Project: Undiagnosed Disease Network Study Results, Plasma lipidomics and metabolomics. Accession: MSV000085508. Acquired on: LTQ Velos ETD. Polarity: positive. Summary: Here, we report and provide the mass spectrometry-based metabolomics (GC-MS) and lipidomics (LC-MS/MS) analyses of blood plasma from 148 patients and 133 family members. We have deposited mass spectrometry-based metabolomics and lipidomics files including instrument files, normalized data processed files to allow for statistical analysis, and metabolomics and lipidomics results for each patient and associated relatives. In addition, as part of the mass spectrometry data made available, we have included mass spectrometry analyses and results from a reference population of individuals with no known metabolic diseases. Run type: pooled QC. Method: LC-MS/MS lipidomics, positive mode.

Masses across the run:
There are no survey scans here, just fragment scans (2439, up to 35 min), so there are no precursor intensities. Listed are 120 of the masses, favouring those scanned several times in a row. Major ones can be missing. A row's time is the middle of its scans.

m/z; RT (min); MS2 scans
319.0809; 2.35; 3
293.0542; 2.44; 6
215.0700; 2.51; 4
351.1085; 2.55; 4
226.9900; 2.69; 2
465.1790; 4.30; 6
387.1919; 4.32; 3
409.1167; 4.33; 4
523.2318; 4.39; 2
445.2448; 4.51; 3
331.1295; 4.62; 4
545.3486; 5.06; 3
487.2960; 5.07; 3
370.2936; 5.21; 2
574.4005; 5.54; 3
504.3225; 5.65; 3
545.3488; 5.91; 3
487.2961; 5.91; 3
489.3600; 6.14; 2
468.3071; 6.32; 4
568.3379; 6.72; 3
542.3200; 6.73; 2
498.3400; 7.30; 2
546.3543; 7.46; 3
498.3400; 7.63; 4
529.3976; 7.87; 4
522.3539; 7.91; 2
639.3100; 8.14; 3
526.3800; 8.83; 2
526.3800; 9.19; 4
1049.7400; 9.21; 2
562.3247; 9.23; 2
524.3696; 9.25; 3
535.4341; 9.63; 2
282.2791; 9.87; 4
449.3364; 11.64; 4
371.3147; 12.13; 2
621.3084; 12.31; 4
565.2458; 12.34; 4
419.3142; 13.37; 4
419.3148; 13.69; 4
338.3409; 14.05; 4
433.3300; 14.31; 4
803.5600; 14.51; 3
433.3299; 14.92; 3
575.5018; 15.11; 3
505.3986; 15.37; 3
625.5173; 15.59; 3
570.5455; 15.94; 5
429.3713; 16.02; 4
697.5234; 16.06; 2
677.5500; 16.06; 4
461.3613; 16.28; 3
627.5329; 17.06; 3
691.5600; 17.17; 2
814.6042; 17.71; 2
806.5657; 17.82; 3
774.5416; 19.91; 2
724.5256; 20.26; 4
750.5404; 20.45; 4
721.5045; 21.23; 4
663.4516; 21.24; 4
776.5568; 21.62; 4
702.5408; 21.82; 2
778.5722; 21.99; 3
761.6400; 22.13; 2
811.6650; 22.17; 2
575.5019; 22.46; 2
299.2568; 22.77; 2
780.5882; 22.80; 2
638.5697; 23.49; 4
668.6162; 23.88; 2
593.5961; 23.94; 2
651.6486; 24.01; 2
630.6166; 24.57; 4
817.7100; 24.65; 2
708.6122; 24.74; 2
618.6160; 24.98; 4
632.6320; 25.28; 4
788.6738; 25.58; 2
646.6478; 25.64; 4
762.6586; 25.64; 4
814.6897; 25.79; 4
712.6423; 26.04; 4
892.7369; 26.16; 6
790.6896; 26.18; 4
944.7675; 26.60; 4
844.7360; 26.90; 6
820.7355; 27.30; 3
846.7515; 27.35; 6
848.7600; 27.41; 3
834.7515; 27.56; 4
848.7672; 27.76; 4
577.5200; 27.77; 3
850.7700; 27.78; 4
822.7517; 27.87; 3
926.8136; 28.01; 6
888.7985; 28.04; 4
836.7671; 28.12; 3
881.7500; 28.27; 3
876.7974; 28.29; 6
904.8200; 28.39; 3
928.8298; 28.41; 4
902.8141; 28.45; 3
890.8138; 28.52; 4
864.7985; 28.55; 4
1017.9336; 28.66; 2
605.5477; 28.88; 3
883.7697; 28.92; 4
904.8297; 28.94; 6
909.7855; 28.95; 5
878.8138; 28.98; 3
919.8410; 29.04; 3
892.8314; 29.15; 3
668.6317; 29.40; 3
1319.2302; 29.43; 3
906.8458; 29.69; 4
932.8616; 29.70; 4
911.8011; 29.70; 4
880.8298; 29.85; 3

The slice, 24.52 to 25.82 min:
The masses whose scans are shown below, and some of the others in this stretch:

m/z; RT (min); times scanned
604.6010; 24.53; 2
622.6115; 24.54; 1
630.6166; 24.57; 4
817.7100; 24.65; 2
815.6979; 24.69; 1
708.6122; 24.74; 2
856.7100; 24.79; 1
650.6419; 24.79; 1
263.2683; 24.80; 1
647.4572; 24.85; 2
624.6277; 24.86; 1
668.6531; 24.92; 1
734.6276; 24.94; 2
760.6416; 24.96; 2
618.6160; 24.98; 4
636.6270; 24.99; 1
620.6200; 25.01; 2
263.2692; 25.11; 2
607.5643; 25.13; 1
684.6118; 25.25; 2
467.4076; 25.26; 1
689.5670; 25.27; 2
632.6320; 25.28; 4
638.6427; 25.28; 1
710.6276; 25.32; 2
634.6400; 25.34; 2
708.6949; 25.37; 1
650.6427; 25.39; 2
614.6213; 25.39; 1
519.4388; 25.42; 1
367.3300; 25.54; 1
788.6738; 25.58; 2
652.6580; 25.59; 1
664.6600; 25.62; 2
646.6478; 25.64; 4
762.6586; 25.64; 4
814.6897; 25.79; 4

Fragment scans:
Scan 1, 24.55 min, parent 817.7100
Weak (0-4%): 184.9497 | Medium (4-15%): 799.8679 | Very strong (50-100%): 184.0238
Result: Ion formula probably C47H98N2O6P+. A better scan would help confirm this.

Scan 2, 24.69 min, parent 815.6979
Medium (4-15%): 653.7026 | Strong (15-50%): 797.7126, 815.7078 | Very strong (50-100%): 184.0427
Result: Tentatively the lipid SM 42:1;O2 (C47H96N2O6P, [M]+).

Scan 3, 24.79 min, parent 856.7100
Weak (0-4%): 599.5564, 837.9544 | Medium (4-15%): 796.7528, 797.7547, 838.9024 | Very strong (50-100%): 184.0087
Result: Ion formula probably C50H99NO7P+. A better scan would help confirm this.

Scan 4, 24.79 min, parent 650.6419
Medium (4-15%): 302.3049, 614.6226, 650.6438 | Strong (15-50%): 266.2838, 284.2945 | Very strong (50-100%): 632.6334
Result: Precursor loses H2O to 632.6334. Tentatively the lipid Cer 42:1;O2 (C42H83NO3, [M+H]+).

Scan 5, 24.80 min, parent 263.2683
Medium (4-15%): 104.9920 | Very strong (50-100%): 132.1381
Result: Ion formula probably C14H35N2O2+.

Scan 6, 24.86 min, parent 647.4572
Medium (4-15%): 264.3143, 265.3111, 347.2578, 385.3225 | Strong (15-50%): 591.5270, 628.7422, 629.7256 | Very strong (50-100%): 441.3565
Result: The ion is C42H64O3P+. A better scan would help confirm this.

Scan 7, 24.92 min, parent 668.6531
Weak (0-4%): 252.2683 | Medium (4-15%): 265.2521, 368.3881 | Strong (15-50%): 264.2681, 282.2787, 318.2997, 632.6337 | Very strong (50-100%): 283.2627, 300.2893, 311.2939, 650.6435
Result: Precursor loses H2O to 650.6435, 2 H2O to 632.6337. Likely the lipid Cer 42:0;O3 (C42H85NO4, [M+H]+).

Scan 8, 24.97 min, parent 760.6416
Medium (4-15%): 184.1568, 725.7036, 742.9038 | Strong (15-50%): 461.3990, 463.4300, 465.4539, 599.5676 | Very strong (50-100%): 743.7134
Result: The ion is C47H86NO6+. A better scan would help confirm this. Some main peaks are unassigned, so the spectrum may be mixed.

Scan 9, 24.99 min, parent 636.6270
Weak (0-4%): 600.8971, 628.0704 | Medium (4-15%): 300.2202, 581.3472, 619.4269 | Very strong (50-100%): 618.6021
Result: Ion formula probably C41H82NO3+. Some main peaks are unassigned, so the spectrum may be mixed.

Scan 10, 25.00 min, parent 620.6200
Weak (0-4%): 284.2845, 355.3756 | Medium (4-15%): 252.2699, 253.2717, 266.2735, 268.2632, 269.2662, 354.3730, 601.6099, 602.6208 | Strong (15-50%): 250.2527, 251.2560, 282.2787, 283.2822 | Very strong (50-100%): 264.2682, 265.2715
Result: Ion formula probably C41H80NO2+. What was isolated is the M+2 isotope of that ion.

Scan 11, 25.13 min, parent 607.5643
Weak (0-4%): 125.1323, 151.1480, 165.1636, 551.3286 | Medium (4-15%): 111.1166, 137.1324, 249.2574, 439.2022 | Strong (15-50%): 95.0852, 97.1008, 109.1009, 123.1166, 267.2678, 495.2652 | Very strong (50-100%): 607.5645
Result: Assigned ions: 267.2678 C18H35O+, 123.1166 C9H15+, 111.1166 C8H15+, 109.1009 C8H13+, 97.1008 C7H13+, 95.0852 C7H11+. Ion C39H75O4+, likely [M+H-H2O]+ of C39H76O5; structure open.

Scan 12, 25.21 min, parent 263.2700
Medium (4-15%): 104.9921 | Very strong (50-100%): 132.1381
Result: Ion formula probably C14H35N2O2+.

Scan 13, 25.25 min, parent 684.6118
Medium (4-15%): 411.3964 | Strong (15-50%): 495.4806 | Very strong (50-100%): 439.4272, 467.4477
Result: The ion is C41H82NO6+. A better scan would help confirm this.

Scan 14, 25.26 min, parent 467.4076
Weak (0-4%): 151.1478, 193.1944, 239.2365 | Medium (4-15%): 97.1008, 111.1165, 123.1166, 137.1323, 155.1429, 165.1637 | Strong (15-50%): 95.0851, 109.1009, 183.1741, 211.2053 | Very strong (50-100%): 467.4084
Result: Ion formula probably C29H55O4+. Class: Glycerolipids.

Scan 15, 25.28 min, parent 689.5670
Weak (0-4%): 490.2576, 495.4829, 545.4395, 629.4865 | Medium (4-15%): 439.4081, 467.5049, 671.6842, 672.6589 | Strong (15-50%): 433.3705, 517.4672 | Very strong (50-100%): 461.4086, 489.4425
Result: The ion is C41H78NaO6+. A better scan would help confirm this.

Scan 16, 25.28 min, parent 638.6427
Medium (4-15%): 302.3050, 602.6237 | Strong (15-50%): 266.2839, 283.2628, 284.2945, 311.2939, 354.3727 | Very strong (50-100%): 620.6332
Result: Precursor loses H2O to 620.6332. Peaks explained: 620.6332 C41H82NO2+, 311.2939 C20H39O2+, 284.2945 C18H38NO+, 283.2628 C18H35O2+. Likely the lipid Cer 41:0;O2 (C41H83NO3, [M+H]+).

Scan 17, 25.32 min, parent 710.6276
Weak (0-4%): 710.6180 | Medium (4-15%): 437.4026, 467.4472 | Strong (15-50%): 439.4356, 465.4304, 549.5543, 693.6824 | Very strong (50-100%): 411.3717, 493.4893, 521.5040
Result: The ion is C43H84NO6+. A better scan would help confirm this.

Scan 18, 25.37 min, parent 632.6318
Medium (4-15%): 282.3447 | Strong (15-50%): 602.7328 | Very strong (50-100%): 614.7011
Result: Ion formula probably C42H82NO2+. A better scan would help confirm this. Some main peaks are unassigned, so the spectrum may be mixed.

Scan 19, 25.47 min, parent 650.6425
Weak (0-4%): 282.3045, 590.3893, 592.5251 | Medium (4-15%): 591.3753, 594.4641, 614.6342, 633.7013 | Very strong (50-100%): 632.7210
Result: The ion is C42H84NO3+. A better scan would help confirm this. Some main peaks are unassigned, so the spectrum may be mixed.

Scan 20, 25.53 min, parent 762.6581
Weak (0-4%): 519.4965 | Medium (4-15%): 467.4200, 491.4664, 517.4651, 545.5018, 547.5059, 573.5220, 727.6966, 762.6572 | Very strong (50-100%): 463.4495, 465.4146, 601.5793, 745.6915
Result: The ion is C47H88NO6+. A better scan would help confirm this.

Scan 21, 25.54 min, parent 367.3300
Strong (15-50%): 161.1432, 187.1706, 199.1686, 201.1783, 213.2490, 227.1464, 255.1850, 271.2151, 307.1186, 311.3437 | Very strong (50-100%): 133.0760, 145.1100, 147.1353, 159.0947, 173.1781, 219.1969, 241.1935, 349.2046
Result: Fragments with one fitting formula: 133.0760 C8H9N2+. No formula scored well. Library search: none.

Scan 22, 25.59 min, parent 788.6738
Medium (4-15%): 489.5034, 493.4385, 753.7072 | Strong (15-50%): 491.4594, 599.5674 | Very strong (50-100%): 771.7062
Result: Ion formula probably C49H90NO6+. A better scan would help confirm this. Some main peaks are unassigned, so the spectrum may be mixed.

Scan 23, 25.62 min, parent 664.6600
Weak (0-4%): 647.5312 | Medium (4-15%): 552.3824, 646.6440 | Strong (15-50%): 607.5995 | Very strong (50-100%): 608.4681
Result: Ion formula probably C43H86NO3+. A better scan would help confirm this. Some main peaks are unassigned, so the spectrum may be mixed.

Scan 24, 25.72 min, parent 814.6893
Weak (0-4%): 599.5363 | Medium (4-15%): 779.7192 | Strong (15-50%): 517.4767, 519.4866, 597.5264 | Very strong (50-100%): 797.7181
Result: Ion formula probably C51H92NO6+. A better scan would help confirm this. Some main peaks are unassigned, so the spectrum may be mixed.

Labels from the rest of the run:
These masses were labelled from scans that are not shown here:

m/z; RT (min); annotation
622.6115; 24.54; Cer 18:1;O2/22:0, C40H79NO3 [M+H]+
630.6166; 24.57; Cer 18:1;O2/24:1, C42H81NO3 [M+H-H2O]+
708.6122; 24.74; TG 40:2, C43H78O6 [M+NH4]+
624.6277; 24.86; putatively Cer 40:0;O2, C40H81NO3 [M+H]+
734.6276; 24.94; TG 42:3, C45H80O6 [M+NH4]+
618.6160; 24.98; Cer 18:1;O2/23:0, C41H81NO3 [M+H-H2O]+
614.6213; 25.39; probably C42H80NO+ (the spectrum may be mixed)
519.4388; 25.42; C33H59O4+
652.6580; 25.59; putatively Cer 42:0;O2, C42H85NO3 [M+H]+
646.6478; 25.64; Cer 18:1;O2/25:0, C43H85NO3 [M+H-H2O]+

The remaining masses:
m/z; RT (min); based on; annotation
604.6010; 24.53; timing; probably [M+H-H2O]+ of the molecule that gives 622.6115 (Cer 18:1;O2/22:0)
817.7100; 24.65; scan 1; tentatively C47H98N2O6P+
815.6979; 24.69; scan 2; tentatively SM 42:1;O2, C47H96N2O6P [M]+
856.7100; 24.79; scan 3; tentatively C50H99NO7P+
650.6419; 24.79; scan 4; tentatively Cer 42:1;O2, C42H83NO3 [M+H]+
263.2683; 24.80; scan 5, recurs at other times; tentatively C14H35N2O2+ (perhaps background, or a peak's tail)
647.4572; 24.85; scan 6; probably C42H64O3P+
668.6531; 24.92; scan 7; likely Cer 42:0;O3, C42H85NO4 [M+H]+
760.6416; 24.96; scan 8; probably C47H86NO6+ (the spectrum may be mixed)
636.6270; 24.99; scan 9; tentatively C41H82NO3+ (the spectrum may be mixed)
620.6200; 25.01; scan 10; perhaps an isotope peak of C41H80NO2+
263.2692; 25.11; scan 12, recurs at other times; tentatively C14H35N2O2+ (perhaps background, or a peak's tail)
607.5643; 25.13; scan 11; probably C39H76O5 [M+H-H2O]+
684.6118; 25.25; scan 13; probably C41H82NO6+
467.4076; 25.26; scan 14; tentatively C29H55O4+
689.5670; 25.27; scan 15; probably C41H78NaO6+
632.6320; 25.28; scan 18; tentatively C42H82NO2+ (the spectrum may be mixed)
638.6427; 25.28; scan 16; likely Cer 41:0;O2, C41H83NO3 [M+H]+
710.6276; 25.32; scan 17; probably C43H84NO6+
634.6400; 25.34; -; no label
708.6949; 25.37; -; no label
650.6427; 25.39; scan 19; probably C42H84NO3+ (the spectrum may be mixed)
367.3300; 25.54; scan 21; no label
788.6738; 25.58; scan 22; tentatively C49H90NO6+ (the spectrum may be mixed)
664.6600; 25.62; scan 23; tentatively C43H86NO3+ (the spectrum may be mixed)
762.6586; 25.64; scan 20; probably C47H88NO6+
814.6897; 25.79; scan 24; tentatively C51H92NO6+ (the spectrum may be mixed)

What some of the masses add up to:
- At 24.54 min, 2 masses probably come from one molecule, Cer 18:1;O2/22:0 (C40H79NO3): 622.6115 [M+H]+ and 604.6010 [M+H-H2O]+.